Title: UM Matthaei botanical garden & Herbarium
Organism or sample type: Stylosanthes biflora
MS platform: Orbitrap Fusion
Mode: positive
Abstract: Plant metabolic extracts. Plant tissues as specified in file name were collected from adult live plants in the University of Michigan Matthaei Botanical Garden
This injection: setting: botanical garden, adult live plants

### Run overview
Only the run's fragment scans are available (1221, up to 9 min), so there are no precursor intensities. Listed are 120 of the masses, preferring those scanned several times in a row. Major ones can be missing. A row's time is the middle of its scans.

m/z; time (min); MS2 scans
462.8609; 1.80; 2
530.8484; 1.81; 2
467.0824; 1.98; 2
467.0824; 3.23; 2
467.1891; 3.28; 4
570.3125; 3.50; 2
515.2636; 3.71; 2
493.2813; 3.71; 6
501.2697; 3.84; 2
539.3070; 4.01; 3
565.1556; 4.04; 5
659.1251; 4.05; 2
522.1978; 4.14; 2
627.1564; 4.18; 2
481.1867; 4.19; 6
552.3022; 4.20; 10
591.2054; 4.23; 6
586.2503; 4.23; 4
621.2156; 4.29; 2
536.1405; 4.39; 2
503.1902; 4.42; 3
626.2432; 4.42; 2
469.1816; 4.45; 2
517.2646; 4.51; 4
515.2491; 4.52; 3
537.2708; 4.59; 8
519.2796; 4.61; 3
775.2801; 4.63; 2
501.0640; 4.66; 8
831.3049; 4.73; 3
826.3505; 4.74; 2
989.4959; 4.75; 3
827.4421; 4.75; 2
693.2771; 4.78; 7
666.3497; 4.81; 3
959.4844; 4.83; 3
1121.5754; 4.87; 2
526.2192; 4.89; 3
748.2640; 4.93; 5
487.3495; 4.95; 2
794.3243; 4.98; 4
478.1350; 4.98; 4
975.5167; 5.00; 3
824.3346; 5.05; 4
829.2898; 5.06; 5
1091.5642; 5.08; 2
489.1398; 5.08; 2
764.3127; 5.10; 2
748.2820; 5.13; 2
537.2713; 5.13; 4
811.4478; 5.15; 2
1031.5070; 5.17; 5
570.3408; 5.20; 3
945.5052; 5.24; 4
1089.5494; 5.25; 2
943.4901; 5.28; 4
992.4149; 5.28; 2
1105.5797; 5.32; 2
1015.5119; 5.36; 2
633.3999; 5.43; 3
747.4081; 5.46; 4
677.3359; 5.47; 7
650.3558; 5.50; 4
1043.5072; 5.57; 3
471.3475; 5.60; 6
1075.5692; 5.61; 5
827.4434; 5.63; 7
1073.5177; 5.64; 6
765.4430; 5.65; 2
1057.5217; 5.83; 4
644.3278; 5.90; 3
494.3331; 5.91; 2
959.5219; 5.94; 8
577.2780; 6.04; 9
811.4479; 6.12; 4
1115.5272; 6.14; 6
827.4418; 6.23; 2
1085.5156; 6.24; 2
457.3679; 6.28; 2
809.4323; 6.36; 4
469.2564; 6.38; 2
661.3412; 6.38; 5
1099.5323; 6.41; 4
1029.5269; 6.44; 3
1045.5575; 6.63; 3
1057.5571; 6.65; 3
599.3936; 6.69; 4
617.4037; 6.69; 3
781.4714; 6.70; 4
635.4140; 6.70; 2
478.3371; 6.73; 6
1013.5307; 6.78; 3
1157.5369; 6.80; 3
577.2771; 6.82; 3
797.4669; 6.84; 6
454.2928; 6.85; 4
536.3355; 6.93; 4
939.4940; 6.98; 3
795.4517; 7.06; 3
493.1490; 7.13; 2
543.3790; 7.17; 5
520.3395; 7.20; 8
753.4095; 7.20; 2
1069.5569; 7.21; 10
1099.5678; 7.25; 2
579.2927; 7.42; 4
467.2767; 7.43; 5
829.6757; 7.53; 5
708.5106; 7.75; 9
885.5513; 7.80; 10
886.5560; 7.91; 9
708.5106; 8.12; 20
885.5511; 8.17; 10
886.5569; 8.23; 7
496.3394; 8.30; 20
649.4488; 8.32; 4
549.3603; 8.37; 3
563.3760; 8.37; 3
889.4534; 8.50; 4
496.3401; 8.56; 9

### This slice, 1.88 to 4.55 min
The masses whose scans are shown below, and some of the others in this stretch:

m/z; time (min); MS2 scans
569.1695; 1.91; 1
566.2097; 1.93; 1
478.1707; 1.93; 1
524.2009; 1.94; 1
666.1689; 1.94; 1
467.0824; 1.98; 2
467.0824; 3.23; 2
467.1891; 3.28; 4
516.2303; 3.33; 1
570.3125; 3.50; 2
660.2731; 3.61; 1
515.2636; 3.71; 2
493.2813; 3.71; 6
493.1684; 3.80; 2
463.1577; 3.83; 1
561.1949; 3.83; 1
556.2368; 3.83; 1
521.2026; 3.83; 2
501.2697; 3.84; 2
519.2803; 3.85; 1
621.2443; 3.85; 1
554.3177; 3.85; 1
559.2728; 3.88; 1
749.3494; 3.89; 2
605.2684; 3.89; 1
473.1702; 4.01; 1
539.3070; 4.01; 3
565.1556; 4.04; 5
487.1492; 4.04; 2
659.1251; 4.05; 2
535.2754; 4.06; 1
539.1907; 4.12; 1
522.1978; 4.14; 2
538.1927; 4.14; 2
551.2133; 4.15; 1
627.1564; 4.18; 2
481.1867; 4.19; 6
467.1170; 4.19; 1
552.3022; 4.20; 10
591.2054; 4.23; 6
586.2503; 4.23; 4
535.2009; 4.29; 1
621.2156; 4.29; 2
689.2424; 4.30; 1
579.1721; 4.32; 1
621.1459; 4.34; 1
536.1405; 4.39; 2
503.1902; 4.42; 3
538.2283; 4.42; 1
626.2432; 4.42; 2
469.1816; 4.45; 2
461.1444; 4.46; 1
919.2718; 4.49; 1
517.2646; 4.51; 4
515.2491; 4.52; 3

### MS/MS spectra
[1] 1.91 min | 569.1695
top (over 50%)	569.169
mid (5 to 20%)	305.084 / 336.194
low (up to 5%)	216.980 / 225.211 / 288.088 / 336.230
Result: Ion formula probably C20H34NaO17+. This ion alone may not settle the call.
Assigned peaks: 305.084 C10H18NaO9+ | 569.169 precursor

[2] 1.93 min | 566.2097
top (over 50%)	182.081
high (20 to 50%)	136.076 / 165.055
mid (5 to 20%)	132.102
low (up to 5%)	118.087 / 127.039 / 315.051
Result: Small ions: 132.102 C6H14NO2+. No formula scored well. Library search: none.

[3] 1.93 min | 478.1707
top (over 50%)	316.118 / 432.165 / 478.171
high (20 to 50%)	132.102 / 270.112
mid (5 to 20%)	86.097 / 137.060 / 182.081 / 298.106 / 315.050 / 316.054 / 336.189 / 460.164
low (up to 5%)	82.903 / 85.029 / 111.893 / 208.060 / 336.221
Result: Ion formula probably C23H28NO10+.
Assigned peaks: 85.029 C4H5O2+ | 86.097 C5H12N+ | 132.102 C6H14NO2+ | 137.060 C8H9O2+ | 182.081 C9H12NO3+ | 208.060 C10H10NO4+ | 270.112 C16H16NO3+ | 298.106 C14H18O7+• | 315.050 C16H11O7+ | 316.118 C17H18NO5+ | 432.165 C22H26NO8+ (loss of CH2O2) | 478.171 precursor

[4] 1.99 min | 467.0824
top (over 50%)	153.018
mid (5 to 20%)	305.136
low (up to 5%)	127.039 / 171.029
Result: Ion C20H19O13+, likely [M+H-H2O]+ of C20H20O14; structure open.
Assigned peaks: 153.018 C7H5O4+

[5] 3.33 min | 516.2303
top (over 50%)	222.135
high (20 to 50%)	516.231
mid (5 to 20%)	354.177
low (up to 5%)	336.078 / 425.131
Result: Ion formula probably C21H34N5O10+.
Ranked candidates for C21H33N5O10 [M+H]+: CC(CCNc1ncnc2c1ncn2C1OC(CO)C(O)C1O)COC1OC(CO)C(O)C(O)C1O (20%) | CC(CO)CCNc1ncnc2c1ncn2C1OC(CO)C(O)C1OC1OC(CO)C(O)C(O)C1O (in silico) (5%) | not listed (75%)
Assigned peaks: 336.078 C9H14N5O9+ | 516.231 precursor

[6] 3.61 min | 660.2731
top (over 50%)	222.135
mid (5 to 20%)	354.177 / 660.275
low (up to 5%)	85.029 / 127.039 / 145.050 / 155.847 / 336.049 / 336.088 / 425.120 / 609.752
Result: Ion formula probably C27H42N5O14+.

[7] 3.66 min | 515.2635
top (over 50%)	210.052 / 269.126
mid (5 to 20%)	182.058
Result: Ion formula probably C28H36N4NaO4+.
Assigned peaks: 182.058 C10H9NNaO+ | 210.052 C11H9NNaO2+

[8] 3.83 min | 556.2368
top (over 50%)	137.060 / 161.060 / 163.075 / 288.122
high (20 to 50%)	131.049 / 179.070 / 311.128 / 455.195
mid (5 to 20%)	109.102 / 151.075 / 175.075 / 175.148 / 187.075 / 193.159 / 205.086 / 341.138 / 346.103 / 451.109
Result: Composition C26H38NO12+; not identified further.
Assigned peaks: 109.102 C8H13+ | 131.049 C9H7O+ | 137.060 C8H9O2+ | 151.075 C9H11O2+ | 161.060 C10H9O2+ | 163.075 C10H11O2+ | 175.075 C11H11O2+ | 175.148 C13H19+ | 179.070 C10H11O3+ | 187.075 C12H11O2+ | 193.159 C13H21O+ | 205.086 C12H13O3+ | 288.122 C16H18NO4+ | 455.195 C25H29NO7+•

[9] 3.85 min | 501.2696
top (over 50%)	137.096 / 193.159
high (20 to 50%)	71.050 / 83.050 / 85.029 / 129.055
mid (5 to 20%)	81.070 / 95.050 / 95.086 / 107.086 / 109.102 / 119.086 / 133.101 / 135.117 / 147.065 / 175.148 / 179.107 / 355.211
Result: Composition C25H41O10+; not identified further.
Assigned peaks: 71.050 C4H7O+ | 81.070 C6H9+ | 83.050 C5H7O+ | 85.029 C4H5O2+ | 95.050 C6H7O+ | 95.086 C7H11+ | 107.086 C8H11+ | 109.102 C8H13+ | 119.086 C9H11+ | 129.055 C6H9O3+ | 133.101 C10H13+ | 135.117 C10H15+ | 137.096 C9H13O+ | 147.065 C6H11O4+ | 175.148 C13H19+ | 179.107 C11H15O2+ | 193.159 C13H21O+ | 355.211 C19H31O6+

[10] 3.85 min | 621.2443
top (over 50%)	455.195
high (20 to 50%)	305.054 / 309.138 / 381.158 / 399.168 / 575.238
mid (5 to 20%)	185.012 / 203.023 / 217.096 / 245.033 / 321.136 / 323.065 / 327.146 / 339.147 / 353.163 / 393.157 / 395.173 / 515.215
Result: Precursor loses CH2O2 to 575.238. Tentative formulas, best first: C33H37N2O10+ 0.22. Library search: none.

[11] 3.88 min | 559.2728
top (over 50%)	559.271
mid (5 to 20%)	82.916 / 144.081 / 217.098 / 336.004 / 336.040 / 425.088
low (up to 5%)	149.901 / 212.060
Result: Composition C25H44NaO12+; not identified further. This ion alone may not settle the call.

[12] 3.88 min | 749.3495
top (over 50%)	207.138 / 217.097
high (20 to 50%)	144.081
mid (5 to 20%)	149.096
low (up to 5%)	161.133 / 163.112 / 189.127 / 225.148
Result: Small ions: 144.081 C10H10N+. Tentative formulas, best first: C37H53N2O14+ 0.14. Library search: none.

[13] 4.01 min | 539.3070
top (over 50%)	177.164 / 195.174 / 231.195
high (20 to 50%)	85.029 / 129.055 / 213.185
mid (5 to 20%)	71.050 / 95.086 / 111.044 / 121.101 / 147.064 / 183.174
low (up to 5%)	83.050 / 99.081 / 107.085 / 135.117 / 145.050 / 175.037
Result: Composition C25H47O12+; not identified further.
Assigned peaks: 71.050 C4H7O+ | 83.050 C5H7O+ | 85.029 C4H5O2+ | 95.086 C7H11+ | 107.085 C8H11+ | 111.044 C6H7O2+ | 121.101 C9H13+ | 129.055 C6H9O3+ | 145.050 C6H9O4+ | 147.064 C6H11O4+ | 177.164 C13H21+ | 183.174 C12H23O+ | 195.174 C13H23O+ | 213.185 C13H25O2+ | 231.195 C13H27O3+

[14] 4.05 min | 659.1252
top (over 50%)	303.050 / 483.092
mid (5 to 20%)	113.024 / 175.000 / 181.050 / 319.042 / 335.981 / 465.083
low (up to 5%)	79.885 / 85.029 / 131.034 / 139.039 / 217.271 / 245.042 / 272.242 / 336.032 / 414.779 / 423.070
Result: Ion C30H27O17+, likely [M+H]+ of C30H26O17; structure open.
Assigned peaks: 113.024 C5H5O3+ | 181.050 C9H9O4+ | 303.050 C15H11O7+ | 465.083 C24H17O10+ | 483.092 C24H19O11+

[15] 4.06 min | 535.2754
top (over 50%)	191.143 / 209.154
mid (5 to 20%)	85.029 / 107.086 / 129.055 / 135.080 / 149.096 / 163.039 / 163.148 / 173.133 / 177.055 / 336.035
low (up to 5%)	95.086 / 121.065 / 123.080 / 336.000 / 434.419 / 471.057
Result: Ion C25H43O12+, likely [M+H]+ of C25H42O12; structure open.
Ranked candidates for C25H42O12 [M+H]+: 7,8-Dihydrovomifoliol 9-[rhamnosyl-(1->6)-glucoside], CC1=CC(=O)CC(C)(C)C1(O)CCC(C)OC1OC(COC2OC(C)C(O)C(O)C2O)C(O)C(O)C1O (9%) | CC1=CC(=O)C(O)C(C)(C)C1CCC(C)OC1OC(COC2OC(C)C(O)C(O)C2O)C(O)C(O)C1O (8%) | not listed (83%)
Assigned peaks: 85.029 C4H5O2+ | 95.086 C7H11+ | 107.086 C8H11+ | 121.065 C8H9O+ | 123.080 C8H11O+ | 129.055 C6H9O3+ | 135.080 C9H11O+ | 149.096 C10H13O+ | 163.039 C9H7O3+ | 163.148 C12H19+ | 173.133 C13H17+ | 177.055 C10H9O3+ | 191.143 C13H19O+ | 209.154 C13H21O2+

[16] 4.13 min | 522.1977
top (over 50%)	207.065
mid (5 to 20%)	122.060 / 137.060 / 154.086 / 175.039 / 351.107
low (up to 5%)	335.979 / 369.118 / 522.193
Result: Ion C25H32NO11+, likely [M+H]+ of C25H31NO11; structure open.
Ranked candidates for C25H31NO11 [M+H]+: COc1cc(C=CC(=O)OCC2OC(Oc3cc(CCN)ccc3O)C(O)C(O)C2O)cc(OC)c1O (in silico) (13%) | not listed (87%)
Assigned peaks: 122.060 C7H8NO+ | 137.060 C8H9O2+ | 154.086 C8H12NO2+ | 175.039 C10H7O3+ | 207.065 C11H11O4+ | 351.107 C17H19O8+ | 522.193 precursor

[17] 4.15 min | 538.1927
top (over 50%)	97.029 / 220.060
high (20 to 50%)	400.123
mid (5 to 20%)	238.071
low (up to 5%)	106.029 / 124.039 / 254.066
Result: [M+H]+ of C25H31NO12; a weak lead is O=C(OCC1(O)COC(OC2C(Oc3ccc(CCO)cc3)OC(CO)C(O)C2O)C1O)c1cccnc1 or something close to it.
Assigned peaks: 97.029 C5H5O2+ | 124.039 C6H6NO2+ | 220.060 C11H10NO4+ | 238.071 C11H12NO5+ | 254.066 C11H12NO6+ | 400.123 C17H22NO10+

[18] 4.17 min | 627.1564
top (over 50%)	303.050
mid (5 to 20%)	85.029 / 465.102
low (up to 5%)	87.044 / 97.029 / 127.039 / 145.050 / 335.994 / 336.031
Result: Ion C27H31O17+, likely [M+H]+ of C27H30O17; structure open.
Ranked candidates for C27H30O17 [M+H]+: q-Gal-glu, O=c1c(OC2OC(CO)C(O)C(O)C2O)c(-c2ccc(O)c(O)c2)oc2cc(OC3OC(CO)C(O)C(O)C3O)cc(O)c12 (24%) | Quercetin 3-gentiobioside, O=c1c(OC2OC(COC3OC(CO)C(O)C(O)C3O)C(O)C(O)C2O)c(-c2ccc(O)c(O)c2)oc2cc(O)cc(O)c12 (7%) | Quercetin 3-O-sophoroside, O=c1c(OC2OC(CO)C(O)C(O)C2OC2OC(CO)C(O)C(O)C2O)c(-c2ccc(O)c(O)c2)oc2cc(O)cc(O)c12 (7%) | Quercetin-3,4'-O-di-beta-glucoside, O=c1c(OC2OC(CO)C(O)C(O)C2O)c(-c2ccc(OC3OC(CO)C(O)C(O)C3O)c(O)c2)oc2cc(O)cc(O)c12 (4%) | Quercetin 3-beta-laminaribioside, O=c1c(OC2OC(CO)C(O)C(OC3OC(CO)C(O)C(O)C3O)C2O)c(-c2ccc(O)c(O)c2)oc2cc(O)cc(O)c12 (4%) | not listed (54%)
Assigned peaks: 85.029 C4H5O2+ | 127.039 C6H7O3+ | 145.050 C6H9O4+ | 303.050 C15H11O7+ | 465.102 C21H21O12+

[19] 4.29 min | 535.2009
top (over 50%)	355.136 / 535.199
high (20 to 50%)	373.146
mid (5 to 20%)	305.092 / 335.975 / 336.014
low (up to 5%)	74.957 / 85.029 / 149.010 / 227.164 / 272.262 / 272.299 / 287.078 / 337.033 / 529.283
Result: Ion formula probably C21H36NaO14+.
Assigned peaks: 85.029 C4H5O2+ | 227.164 C13H23O3+ | 287.078 C12H15O8+ | 355.136 C15H24NaO8+ | 373.146 C15H26NaO9+ | 535.199 precursor

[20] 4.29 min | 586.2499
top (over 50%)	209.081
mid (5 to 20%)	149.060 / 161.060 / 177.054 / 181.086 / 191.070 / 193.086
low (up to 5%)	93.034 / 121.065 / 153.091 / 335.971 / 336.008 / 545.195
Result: [M+NH4]+ of C27H36O13; a weak lead is Citrusin B, COc1cc(C(O)C(CO)Oc2c(OC)cc(C=CCO)cc2OC)ccc1OC1OC(CO)C(O)C(O)C1O or something close to it.
Ranked candidates for C27H36O13 [M+NH4]+: Citrusin B, COc1cc(C(O)C(CO)Oc2c(OC)cc(C=CCO)cc2OC)ccc1OC1OC(CO)C(O)C(O)C1O (30%) | Guaiacylglycerol beta-sinapyl ether 7-O-glucoside, COc1cc(C(OC2OC(CO)C(O)C(O)C2O)C(CO)Oc2c(OC)cc(C=CCO)cc2OC)ccc1O (11%) | COc1cc(C(O)C(CO)Oc2c(OC)cc(C=CCOC3OC(CO)C(O)C(O)C3O)cc2OC)ccc1O (3%) | not listed (56%)
Assigned peaks: 149.060 C9H9O2+ | 153.091 C9H13O2+ | 161.060 C10H9O2+ | 177.054 C10H9O3+ | 181.086 C10H13O3+ | 191.070 C11H11O3+ | 193.086 C11H13O3+ | 209.081 C11H13O4+

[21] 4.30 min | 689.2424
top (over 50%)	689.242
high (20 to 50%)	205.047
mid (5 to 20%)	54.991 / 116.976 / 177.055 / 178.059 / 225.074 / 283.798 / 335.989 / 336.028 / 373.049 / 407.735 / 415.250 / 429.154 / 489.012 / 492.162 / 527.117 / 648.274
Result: Ion formula probably C32H42NaO15+.
Assigned peaks: 177.055 C10H9O3+ | 205.047 C9H10NaO4+ | 225.074 C9H14NaO5+ | 415.250 C25H35O5+ | 527.117 C24H24NaO12+ | 689.242 precursor

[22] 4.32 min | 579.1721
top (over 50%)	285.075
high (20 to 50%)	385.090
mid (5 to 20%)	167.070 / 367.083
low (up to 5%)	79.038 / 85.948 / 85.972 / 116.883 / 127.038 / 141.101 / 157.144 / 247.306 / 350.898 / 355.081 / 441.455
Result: Ion formula probably C27H31O14+.
Ranked candidates for C27H30O14 [M+H]+: COc1cc(O)c2c(=O)cc(-c3ccc(OC4OCC(O)C(OC5OC(CO)C(O)C(O)C5O)C4O)cc3)oc2c1 (5%) | COc1ccc(-c2coc3cc(OC4OC(CO)C(O)C(O)C4OC4OCC(O)(CO)C4O)cc(O)c3c2=O)cc1 (5%) | not listed (90%)
Assigned peaks: 79.038 C2H7O3+ | 127.038 C6H7O3+ | 167.070 C9H11O3+ | 285.075 C16H13O5+ | 367.083 C20H15O7+

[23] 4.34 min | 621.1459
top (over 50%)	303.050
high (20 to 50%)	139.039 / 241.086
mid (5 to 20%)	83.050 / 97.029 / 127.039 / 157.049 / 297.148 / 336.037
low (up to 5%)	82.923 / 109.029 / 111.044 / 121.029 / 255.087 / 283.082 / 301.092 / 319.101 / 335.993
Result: Ion C28H29O16+, likely [M+H]+ of C28H28O16; structure open.
Assigned peaks: 83.050 C5H7O+ | 97.029 C5H5O2+ | 111.044 C6H7O2+ | 127.039 C6H7O3+ | 139.039 C7H7O3+ | 157.049 C7H9O4+ | 241.086 C15H13O3+ | 255.087 C12H15O6+ | 297.148 C19H21O3+ | 303.050 C15H11O7+

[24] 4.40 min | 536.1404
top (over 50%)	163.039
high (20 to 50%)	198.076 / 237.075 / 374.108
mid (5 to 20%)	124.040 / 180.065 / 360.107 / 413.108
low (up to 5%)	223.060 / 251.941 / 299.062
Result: Composition C24H26NO13+; not identified further. Class: Organooxygen compounds.
Assigned peaks: 124.040 C6H6NO2+ | 163.039 C9H7O3+ | 180.065 C9H10NO3+ | 198.076 C9H12NO4+ | 237.075 C12H13O5+ | 360.107 C18H18NO7+ | 374.108 C15H20NO10+ | 413.108 C18H21O11+

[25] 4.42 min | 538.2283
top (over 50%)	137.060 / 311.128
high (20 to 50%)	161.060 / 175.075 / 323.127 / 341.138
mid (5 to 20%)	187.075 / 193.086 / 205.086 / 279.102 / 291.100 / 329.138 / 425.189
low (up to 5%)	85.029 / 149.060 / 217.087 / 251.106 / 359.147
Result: [M+NH4]+ of C26H32O11; a weak lead is COc1cc(C2Oc3c(OC)cc(C=CCO)cc3C2COC2OC(CO)C(O)C(O)C2O)ccc1O or something close to it.
Assigned peaks: 137.060 C8H9O2+ | 161.060 C10H9O2+ | 175.075 C11H11O2+ | 187.075 C12H11O2+ | 193.086 C11H13O3+ | 205.086 C12H13O3+ | 217.087 C13H13O3+ | 251.106 C17H15O2+ | 279.102 C18H15O3+ | 291.100 C19H15O3+ | 311.128 C19H19O4+ | 329.138 C19H21O5+ | 341.138 C20H21O5+

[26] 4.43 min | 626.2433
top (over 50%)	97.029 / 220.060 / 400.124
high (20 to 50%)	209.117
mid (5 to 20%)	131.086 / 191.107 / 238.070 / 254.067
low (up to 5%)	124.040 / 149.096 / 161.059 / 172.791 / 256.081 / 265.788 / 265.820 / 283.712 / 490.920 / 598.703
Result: Tentative formulas, best first: C29H40NO14+ 0.69. If right, neutral C29H36O14, [M+NH4]+. Under C29H40NO14+: fragment formulas: 400.124 C17H22NO10+, 254.067 C11H12NO6+, 238.070 C11H12NO5+, 220.060 C11H10NO4+, 209.117 C12H17O3+, 191.107 C12H15O2+, 131.086 C10H11+, 97.029 C5H5O2+. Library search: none.

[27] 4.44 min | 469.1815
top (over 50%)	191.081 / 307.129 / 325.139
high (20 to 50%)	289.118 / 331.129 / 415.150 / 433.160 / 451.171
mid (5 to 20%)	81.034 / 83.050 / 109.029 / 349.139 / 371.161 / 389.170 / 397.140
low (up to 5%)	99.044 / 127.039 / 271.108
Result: Ion formula probably C21H29N2O10+.
Assigned peaks: 81.034 C5H5O+ | 83.050 C5H7O+ | 99.044 C5H7O2+ | 109.029 C6H5O2+ | 127.039 C6H7O3+ | 191.081 C10H11N2O2+ | 289.118 C15H17N2O4+ | 307.129 C15H19N2O5+ | 325.139 C15H21N2O6+ | 331.129 C17H19N2O5+ | 349.139 C17H21N2O6+ | 371.161 C20H23N2O5+ | 389.170 C20H25N2O6+ (loss of CH4O4) | 397.140 C21H21N2O6+ | 415.150 C21H23N2O7+ (loss of 3 H2O) | 433.160 C21H25N2O8+ (loss of 2 H2O) | 451.171 C21H27N2O9+ (loss of H2O)

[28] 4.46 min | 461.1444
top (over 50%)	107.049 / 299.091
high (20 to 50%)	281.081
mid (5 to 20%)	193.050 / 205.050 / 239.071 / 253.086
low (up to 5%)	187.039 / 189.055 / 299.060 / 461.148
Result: Composition C23H25O10+; not identified further.
Assigned peaks: 107.049 C7H7O+ | 189.055 C11H9O3+ | 193.050 C10H9O4+ | 205.050 C11H9O4+ | 239.071 C15H11O3+ | 253.086 C16H13O3+ | 281.081 C17H13O4+ | 299.091 C17H15O5+ | 461.148 precursor

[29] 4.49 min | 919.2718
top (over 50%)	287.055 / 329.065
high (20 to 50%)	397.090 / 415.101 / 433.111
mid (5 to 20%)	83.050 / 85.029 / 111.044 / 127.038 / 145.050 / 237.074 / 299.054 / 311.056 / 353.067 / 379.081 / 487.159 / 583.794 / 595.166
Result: Ion C39H51O25+, likely [M+H]+ of C39H50O25; structure open.
Ranked candidates for C39H50O25 [M+H]+: CC1OC(Oc2c(-c3ccc(O)cc3)oc3cc(OC4OC(CO)C(O)C(O)C4OC4OC(CO)C(O)C(O)C4O)cc(O)c3c2=O)C(OC2OC(CO)C(O)C(O)C2O)C(O)C1O (7%) | CC1OC(Oc2cc(O)c3c(=O)c(OC4OC(CO)C(O)C(O)C4OC4OC(CO)C(O)C(O)C4OC4OC(CO)C(O)C(O)C4O)c(-c4ccc(O)cc4)oc3c2)C(O)C(O)C1O (6%) | CC1OC(OCC2OC(Oc3c(-c4ccc(O)cc4)oc4cc(O)cc(O)c4c3=O)C(O)C(O)C2O)C(O)C(O)C1OC1OC(CO)C(OC2OC(CO)C(O)C(O)C2O)C(O)C1O (in silico) (4%) | not listed (83%)
Assigned peaks: 83.050 C5H7O+ | 85.029 C4H5O2+ | 111.044 C6H7O2+ | 127.038 C6H7O3+ | 145.050 C6H9O4+ | 287.055 C15H11O6+ | 299.054 C16H11O6+ | 311.056 C17H11O6+ | 329.065 C17H13O7+ | 353.067 C19H13O7+ | 379.081 C21H15O7+ | 415.101 C21H19O9+ | 433.111 C21H21O10+ | 487.159 C25H27O10+ | 595.166 C27H31O15+

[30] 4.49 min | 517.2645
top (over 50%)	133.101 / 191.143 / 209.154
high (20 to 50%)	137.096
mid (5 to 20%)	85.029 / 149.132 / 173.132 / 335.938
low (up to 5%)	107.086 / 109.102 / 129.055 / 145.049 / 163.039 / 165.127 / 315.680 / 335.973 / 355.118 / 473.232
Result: [M+H]+ of C25H40O11; a weak lead is Eriojaposide B, CC1=CC(=O)CC(C)(C)C1C=CC(C)OC1OC(COC2OC(C)C(O)C(O)C2O)C(O)C(O)C1O or something close to it. Class: Fatty Acyls.
Assigned peaks: 85.029 C4H5O2+ | 133.101 C10H13+ | 137.096 C9H13O+ | 149.132 C11H17+ | 173.132 C13H17+ | 191.143 C13H19O+ | 209.154 C13H21O2+

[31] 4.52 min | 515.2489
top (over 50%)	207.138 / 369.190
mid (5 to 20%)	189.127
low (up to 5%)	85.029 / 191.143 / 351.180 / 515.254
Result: Ion formula probably C25H39O11+.
Assigned peaks: 85.029 C4H5O2+ | 189.127 C13H17O+ | 207.138 C13H19O2+ | 369.190 C19H29O7+ | 515.254 precursor

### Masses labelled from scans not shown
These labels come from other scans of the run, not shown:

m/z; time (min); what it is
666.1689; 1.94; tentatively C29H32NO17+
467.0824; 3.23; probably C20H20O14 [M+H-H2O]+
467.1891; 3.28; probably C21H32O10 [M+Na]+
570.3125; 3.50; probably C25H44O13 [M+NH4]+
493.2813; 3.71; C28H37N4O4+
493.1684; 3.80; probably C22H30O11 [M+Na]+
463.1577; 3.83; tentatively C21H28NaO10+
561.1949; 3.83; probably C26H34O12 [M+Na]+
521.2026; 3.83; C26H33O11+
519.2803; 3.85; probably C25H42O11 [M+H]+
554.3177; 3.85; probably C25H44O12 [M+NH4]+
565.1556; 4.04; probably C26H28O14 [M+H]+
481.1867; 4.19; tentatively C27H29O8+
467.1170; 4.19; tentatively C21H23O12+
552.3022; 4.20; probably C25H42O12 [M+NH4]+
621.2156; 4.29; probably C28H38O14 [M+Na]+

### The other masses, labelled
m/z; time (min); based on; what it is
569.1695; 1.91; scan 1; tentatively C20H34NaO17+
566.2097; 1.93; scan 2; not assigned
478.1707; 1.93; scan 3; tentatively C23H28NO10+
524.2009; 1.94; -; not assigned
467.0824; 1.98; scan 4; probably C20H20O14 [M+H-H2O]+
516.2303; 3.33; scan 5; tentatively C21H34N5O10+
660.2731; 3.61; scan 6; tentatively C27H42N5O14+
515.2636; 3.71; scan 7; tentatively C28H36N4NaO4+
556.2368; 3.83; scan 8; C26H38NO12+
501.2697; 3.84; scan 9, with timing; probably [M+H-H2O]+ of the molecule that gives 519.2803 (C25H42O11)
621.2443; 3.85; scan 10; not assigned
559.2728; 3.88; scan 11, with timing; probably [M+Na]+ of the molecule that gives 554.3177 (C25H44O12)
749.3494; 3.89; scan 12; not assigned
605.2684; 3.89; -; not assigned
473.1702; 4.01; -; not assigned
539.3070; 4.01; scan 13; C25H47O12+
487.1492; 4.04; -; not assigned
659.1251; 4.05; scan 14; probably C30H26O17 [M+H]+
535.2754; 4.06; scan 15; probably C25H42O12 [M+H]+
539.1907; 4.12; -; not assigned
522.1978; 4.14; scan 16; probably C25H31NO11 [M+H]+
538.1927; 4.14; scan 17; tentatively O=C(OCC1(O)COC(OC2C(Oc3ccc(CCO)cc3)OC(CO)C(O)C2O)C1O)c1cccnc1 or an isomer, C25H31NO12 [M+H]+
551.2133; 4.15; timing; probably [M+H-H2O]+ of the molecule that gives 586.2503 (tentatively Citrusin B or an isomer)
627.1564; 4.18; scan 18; probably C27H30O17 [M+H]+
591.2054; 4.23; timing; probably [M+Na]+ of the molecule that gives 586.2503 (tentatively Citrusin B or an isomer)
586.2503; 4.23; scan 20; tentatively Citrusin B or an isomer, C27H36O13 [M+NH4]+
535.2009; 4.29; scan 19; tentatively C21H36NaO14+
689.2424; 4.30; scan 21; tentatively C32H42NaO15+
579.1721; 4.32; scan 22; tentatively C27H31O14+
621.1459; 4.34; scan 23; probably C28H28O16 [M+H]+
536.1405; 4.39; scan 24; C24H26NO13+
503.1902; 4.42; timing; probably [M+H-H2O]+ of the molecule that gives 538.2283 (C26H32O11)
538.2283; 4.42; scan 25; tentatively COc1cc(C2Oc3c(OC)cc(C=CCO)cc3C2COC2OC(CO)C(O)C(O)C2O)ccc1O or an isomer, C26H32O11 [M+NH4]+
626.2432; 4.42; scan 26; not assigned
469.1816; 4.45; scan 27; tentatively C21H29N2O10+
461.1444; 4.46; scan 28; C23H25O10+
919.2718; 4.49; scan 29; probably C39H50O25 [M+H]+
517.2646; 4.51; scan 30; tentatively Eriojaposide B or an isomer, C25H40O11 [M+H]+
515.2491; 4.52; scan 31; tentatively C25H39O11+

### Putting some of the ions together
- At 3.85 min, 2 masses probably come from one molecule, C25H42O11: 519.2803 [M+H]+ and 501.2697 [M+H-H2O]+.
- At 3.85 min, 2 masses probably come from one molecule, C25H44O12: 554.3177 [M+NH4]+ and 559.2728 [M+Na]+.
- At 4.23 min, 3 masses probably come from one molecule, tentatively Citrusin B or an isomer (C27H36O13): 586.2503 [M+NH4]+, 591.2054 [M+Na]+ and 551.2133 [M+H-H2O]+.
- At 4.42 min, 2 masses probably come from one molecule, tentatively COc1cc(C2Oc3c(OC)cc(C=CCO)cc3C2COC2OC(CO)C(O)C(O)C2O)ccc1O or an isomer (C26H32O11): 538.2283 [M+NH4]+ and 503.1902 [M+H-H2O]+.